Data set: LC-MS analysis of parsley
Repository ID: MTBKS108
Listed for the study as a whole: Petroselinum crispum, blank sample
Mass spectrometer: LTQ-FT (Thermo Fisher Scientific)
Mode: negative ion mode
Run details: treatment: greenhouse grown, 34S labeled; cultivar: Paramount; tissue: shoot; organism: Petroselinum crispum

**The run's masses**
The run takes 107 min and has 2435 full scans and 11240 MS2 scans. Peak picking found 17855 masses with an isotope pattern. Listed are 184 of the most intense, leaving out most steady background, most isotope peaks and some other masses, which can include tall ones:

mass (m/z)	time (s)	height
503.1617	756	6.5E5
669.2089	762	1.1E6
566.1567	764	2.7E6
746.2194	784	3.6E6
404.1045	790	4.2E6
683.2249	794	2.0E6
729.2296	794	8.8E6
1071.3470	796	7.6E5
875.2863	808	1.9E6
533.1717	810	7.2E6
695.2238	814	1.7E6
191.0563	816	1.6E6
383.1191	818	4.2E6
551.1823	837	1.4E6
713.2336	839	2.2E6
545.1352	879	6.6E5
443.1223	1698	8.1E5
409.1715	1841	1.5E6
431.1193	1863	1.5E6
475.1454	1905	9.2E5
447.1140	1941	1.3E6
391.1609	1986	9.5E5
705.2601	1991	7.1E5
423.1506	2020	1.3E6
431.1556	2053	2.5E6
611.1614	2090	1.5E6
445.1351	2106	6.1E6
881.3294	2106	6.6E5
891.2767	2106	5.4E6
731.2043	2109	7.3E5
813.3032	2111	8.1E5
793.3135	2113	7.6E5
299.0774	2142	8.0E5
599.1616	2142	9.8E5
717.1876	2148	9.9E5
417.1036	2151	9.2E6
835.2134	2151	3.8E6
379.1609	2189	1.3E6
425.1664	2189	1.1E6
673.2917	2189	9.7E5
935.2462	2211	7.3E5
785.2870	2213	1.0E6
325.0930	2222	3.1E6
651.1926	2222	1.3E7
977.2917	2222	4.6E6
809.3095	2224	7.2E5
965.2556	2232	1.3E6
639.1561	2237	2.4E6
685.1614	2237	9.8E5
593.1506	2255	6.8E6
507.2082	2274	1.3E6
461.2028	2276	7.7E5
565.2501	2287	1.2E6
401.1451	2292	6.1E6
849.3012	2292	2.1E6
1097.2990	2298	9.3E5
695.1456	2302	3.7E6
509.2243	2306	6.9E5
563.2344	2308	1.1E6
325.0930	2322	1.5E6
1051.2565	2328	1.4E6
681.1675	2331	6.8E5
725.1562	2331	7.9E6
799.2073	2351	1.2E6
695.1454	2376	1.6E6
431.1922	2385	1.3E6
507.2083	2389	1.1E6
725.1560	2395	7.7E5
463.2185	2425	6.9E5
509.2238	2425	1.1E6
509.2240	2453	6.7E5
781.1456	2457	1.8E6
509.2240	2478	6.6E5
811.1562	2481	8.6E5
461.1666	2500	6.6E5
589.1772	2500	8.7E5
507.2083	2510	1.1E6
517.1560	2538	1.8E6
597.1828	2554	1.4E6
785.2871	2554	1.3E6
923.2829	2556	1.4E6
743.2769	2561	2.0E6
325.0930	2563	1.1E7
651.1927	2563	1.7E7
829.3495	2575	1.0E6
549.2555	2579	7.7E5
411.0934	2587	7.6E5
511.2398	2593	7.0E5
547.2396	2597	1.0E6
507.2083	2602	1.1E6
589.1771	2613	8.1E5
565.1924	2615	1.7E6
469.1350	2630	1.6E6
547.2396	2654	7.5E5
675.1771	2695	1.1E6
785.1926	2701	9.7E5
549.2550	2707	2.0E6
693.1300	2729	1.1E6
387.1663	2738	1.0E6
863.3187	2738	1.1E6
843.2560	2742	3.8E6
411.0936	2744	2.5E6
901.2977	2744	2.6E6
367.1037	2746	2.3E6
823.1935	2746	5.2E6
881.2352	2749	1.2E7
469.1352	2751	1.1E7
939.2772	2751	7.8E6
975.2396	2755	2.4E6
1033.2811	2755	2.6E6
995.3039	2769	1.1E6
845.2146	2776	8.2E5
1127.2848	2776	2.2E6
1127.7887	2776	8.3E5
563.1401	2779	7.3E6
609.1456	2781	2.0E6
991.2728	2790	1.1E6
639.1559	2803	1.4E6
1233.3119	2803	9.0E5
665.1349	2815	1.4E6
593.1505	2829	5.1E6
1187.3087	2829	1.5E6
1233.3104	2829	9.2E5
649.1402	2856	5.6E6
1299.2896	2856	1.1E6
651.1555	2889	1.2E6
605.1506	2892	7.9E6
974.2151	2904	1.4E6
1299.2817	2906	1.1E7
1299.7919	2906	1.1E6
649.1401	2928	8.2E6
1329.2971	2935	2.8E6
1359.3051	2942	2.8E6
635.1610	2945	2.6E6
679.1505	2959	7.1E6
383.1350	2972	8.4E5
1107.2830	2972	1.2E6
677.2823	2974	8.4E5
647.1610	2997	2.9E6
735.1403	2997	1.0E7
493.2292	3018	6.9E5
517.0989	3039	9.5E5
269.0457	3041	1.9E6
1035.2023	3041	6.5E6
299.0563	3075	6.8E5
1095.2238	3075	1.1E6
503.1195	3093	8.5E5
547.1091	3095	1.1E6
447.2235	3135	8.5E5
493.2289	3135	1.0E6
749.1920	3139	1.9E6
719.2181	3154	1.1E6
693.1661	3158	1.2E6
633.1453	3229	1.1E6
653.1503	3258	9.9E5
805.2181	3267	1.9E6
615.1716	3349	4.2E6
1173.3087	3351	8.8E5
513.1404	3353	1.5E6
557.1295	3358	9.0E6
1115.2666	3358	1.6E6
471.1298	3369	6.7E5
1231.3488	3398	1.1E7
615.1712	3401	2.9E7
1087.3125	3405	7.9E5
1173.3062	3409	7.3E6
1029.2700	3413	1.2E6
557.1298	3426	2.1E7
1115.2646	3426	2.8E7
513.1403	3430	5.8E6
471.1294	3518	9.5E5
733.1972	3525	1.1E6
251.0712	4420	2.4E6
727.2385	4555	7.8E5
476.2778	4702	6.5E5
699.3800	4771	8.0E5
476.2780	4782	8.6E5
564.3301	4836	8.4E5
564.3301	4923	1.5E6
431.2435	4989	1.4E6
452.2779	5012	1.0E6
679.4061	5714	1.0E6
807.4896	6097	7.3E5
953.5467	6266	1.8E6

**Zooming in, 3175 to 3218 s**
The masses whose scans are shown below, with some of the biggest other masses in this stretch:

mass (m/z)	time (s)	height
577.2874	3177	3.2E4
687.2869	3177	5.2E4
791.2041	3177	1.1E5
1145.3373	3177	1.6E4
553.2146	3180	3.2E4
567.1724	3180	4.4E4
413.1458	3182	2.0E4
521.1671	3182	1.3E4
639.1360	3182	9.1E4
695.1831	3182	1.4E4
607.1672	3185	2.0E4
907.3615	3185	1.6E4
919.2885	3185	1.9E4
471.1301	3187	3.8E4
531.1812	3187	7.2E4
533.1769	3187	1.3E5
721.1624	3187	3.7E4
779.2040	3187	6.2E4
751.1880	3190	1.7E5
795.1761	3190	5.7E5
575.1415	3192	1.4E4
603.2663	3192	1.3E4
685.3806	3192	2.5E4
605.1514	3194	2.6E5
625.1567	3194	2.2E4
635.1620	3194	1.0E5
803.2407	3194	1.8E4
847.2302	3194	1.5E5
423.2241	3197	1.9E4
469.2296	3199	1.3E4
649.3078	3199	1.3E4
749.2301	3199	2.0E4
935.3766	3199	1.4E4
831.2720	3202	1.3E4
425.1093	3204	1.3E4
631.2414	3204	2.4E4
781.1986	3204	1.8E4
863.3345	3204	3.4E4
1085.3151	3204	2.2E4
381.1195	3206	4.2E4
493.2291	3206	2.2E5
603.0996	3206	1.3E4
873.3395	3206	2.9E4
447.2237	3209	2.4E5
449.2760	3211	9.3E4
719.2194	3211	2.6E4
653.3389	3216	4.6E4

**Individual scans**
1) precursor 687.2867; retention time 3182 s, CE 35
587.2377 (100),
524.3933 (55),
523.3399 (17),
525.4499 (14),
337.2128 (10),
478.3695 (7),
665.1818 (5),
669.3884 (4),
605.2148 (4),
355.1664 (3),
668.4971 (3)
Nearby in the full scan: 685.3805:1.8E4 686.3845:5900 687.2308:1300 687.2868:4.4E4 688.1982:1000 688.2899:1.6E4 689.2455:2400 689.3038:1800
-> Best ion formula, uncertain: C32H47O16-.

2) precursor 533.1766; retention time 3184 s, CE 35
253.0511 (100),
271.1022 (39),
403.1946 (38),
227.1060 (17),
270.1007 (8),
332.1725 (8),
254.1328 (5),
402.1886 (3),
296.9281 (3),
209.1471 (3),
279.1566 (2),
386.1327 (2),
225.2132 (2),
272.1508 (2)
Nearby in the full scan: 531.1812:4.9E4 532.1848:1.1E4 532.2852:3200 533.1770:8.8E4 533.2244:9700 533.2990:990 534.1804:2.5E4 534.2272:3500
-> Tentative formulas, best first: C17H33N4O13S-, score 0.39.

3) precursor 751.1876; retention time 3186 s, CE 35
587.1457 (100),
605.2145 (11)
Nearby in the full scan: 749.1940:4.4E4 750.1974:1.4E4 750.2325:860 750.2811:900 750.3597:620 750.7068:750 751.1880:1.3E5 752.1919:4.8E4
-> Composition C37H35O17-; not identified further. A better scan would help confirm this.

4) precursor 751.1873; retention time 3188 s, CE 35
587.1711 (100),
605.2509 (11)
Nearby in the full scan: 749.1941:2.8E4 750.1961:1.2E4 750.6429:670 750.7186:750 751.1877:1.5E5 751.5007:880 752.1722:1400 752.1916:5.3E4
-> Composition C37H35O17-; not identified further. A better scan would help confirm this.
Peak formulas, by exact mass: m/z 587.1711 C36H27O8-

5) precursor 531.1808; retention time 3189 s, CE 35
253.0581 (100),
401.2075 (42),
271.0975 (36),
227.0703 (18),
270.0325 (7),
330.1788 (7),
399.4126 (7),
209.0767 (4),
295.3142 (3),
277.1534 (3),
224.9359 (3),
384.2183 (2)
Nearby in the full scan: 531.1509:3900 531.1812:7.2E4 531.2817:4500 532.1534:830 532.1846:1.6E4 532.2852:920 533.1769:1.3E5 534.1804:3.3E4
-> Tentative formulas, best first: C26H31N2O8S-, score 0.25.

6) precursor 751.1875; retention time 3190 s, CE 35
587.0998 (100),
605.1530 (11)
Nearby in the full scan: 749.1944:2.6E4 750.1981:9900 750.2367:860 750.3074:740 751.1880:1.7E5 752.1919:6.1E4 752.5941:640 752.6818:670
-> Composition C37H35O17-; not identified further. A better scan would help confirm this.
Peak formulas, by exact mass: m/z 587.0998 C34H19O10-; m/z 605.1530 C28H29O15-

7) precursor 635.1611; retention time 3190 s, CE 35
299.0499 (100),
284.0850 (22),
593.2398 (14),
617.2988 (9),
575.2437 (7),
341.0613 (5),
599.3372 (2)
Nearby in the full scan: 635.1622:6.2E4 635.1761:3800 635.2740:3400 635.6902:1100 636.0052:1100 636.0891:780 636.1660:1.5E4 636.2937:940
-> Best ion formula, uncertain: C29H31O16-.
Peak formulas, by exact mass: m/z 284.0850 C20H12O2-•
Candidates for C29H32O16 [M-H]-, with the chance of each: COc1ccc(-c2cc(=O)c3c(O)cc(OC4OC(COC(C)=O)C(O)C(O)C4OC4OCC(O)(CO)C4O)cc3o2)cc1O: 10%; COc1cc(-c2cc(=O)c3c(O)cc(OC4OC(COC(C)=O)C(O)C(O)C4OC4OCC(O)(CO)C4O)cc3o2)ccc1O: 3%; not listed: 87%

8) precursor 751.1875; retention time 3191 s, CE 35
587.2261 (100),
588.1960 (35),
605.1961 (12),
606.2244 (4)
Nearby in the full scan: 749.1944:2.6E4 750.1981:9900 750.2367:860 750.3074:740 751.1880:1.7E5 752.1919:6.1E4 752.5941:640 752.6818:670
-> Composition C37H35O17-; not identified further. A better scan would help confirm this.

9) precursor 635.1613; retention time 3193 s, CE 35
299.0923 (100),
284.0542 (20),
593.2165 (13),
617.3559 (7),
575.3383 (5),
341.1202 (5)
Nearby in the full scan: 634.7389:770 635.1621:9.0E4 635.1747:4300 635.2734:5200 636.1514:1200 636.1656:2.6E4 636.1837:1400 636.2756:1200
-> Best ion formula, uncertain: C29H31O16-. A better scan would help confirm this.
Peak formulas, by exact mass: m/z 284.0542 C12H12O8-•; m/z 299.0923 C17H15O5-

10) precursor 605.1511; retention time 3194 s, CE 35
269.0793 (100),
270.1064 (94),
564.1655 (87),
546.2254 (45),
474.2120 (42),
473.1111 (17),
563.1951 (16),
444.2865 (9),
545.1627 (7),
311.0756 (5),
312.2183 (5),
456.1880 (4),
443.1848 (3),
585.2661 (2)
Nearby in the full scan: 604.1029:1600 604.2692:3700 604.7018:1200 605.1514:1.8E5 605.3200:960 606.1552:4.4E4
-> Best ion formula, uncertain: C28H29O15-. A better scan would help confirm this.

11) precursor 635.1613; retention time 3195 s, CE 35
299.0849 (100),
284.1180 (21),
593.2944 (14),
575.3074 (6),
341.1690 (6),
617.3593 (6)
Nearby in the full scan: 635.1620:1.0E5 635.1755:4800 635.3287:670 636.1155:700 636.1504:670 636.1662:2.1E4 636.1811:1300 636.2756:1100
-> Best ion formula, uncertain: C29H31O16-. A better scan would help confirm this.

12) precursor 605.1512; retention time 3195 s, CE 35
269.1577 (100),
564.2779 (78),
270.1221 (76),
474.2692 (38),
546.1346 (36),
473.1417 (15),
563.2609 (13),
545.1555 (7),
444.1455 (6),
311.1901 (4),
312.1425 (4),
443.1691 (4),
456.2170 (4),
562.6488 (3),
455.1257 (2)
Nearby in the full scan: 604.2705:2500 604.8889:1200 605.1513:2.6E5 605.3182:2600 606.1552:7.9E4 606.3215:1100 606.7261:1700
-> Best ion formula, uncertain: C28H29O15-. A better scan would help confirm this. Some main peaks are unassigned, so the spectrum may be mixed.

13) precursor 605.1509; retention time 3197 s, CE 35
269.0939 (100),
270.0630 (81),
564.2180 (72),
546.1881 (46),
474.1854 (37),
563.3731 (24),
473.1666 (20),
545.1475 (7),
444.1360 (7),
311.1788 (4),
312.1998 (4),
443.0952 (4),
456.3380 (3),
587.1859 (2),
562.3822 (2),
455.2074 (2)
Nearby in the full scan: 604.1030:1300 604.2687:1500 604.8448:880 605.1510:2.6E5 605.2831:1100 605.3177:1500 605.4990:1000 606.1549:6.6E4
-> Best ion formula, uncertain: C28H29O15-. A better scan would help confirm this. Some main peaks are unassigned, so the spectrum may be mixed.

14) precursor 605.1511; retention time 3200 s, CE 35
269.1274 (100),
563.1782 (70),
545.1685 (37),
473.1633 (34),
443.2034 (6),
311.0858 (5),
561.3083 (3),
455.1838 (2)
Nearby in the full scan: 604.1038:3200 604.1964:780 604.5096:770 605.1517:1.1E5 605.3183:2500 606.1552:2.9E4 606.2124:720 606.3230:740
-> Best ion formula, uncertain: C28H29O15-. A better scan would help confirm this. Some main peaks are unassigned, so the spectrum may be mixed.

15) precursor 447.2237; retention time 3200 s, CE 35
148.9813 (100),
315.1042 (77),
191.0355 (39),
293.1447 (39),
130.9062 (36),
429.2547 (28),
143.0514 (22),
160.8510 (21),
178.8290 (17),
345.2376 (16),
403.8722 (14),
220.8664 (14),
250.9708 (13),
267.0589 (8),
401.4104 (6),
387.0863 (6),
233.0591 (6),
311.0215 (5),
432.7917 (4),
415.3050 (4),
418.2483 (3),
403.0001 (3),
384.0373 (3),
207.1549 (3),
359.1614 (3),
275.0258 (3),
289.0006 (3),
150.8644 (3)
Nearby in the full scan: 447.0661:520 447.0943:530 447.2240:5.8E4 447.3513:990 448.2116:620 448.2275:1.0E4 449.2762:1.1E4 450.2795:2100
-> Best ion formula, uncertain: C21H35O10-. A better scan would help confirm this. Some main peaks are unassigned, so the spectrum may be mixed.

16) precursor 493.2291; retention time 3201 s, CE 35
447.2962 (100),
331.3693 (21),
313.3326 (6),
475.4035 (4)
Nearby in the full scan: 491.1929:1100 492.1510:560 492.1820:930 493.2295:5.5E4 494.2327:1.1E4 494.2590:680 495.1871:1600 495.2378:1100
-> Best ion formula, uncertain: C22H37O12-. This ion alone may not settle the call. Some main peaks are unassigned, so the spectrum may be mixed.

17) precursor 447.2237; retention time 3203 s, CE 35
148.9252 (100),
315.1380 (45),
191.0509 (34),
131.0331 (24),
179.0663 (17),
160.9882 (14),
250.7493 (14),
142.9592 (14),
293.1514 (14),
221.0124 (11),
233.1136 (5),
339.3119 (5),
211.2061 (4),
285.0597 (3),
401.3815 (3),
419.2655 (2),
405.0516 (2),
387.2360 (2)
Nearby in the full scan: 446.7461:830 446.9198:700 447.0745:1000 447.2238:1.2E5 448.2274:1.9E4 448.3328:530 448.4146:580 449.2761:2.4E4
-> Best ion formula, uncertain: C21H35O10-. Some main peaks are unassigned, so the spectrum may be mixed.

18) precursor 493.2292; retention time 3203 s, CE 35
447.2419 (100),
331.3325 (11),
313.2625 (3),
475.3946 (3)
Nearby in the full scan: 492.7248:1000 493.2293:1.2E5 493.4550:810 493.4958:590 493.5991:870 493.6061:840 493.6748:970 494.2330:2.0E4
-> Best ion formula, uncertain: C22H37O12-. This ion alone may not settle the call. Some main peaks are unassigned, so the spectrum may be mixed.

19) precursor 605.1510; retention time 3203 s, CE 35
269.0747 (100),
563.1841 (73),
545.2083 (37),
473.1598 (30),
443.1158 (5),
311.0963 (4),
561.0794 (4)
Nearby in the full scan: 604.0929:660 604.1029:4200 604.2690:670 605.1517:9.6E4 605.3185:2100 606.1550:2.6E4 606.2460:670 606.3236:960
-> Best ion formula, uncertain: C28H29O15-. A better scan would help confirm this. Some main peaks are unassigned, so the spectrum may be mixed.

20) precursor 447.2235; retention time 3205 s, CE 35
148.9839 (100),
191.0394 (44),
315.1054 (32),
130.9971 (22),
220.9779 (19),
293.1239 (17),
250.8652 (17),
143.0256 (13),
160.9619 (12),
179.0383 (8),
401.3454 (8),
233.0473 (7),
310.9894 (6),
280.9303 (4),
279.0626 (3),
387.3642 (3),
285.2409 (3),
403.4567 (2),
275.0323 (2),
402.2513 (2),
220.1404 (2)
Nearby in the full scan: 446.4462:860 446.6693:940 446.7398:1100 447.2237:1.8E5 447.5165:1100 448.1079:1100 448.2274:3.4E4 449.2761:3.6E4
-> Best ion formula, uncertain: C21H35O10-. A better scan would help confirm this. Some main peaks are unassigned, so the spectrum may be mixed.

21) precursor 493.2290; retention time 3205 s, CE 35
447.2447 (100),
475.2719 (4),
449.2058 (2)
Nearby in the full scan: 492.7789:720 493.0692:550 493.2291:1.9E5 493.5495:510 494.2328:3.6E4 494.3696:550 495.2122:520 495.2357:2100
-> Best ion formula, uncertain: C22H37O12-. This ion alone may not settle the call. Some main peaks are unassigned, so the spectrum may be mixed.

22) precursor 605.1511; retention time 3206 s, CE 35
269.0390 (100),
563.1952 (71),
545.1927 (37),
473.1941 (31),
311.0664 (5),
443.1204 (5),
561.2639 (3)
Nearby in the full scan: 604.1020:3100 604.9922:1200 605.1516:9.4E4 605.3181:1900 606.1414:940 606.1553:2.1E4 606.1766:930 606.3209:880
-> Best ion formula, uncertain: C28H29O15-. A better scan would help confirm this. Some main peaks are unassigned, so the spectrum may be mixed.

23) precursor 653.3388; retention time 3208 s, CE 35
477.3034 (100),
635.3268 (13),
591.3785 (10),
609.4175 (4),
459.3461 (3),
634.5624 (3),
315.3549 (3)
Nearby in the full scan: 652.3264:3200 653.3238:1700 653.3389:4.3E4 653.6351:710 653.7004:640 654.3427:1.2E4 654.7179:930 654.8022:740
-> Mass differences fit H2O to 635.3268. Tentative formulas, best first: C34H53O10S-, score 0.12.

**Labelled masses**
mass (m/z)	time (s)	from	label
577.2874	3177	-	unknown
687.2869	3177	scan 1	tentatively C32H47O16-
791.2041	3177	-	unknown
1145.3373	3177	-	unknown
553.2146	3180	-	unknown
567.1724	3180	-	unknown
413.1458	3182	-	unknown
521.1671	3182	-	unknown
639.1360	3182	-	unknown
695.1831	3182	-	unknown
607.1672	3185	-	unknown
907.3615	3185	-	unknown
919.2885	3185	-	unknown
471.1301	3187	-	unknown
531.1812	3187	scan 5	unknown
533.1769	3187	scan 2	unknown
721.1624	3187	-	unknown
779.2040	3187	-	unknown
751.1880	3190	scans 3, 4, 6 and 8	probably C37H35O17-
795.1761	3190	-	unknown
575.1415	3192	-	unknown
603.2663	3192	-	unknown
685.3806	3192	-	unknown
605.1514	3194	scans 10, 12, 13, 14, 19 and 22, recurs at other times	tentatively C28H29O15- (perhaps background, or a peak's tail)
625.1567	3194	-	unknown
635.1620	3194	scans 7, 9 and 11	tentatively C29H31O16-
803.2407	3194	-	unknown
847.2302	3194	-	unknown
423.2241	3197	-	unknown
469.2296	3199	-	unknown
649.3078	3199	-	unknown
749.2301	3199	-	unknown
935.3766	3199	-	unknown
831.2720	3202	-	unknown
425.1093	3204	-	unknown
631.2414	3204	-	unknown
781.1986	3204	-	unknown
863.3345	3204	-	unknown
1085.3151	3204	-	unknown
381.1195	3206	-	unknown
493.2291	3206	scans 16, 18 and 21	tentatively C22H37O12- (the spectrum may be mixed)
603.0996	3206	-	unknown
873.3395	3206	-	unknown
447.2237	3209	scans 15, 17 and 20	tentatively C21H35O10- (the spectrum may be mixed)
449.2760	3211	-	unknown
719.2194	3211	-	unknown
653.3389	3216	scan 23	unknown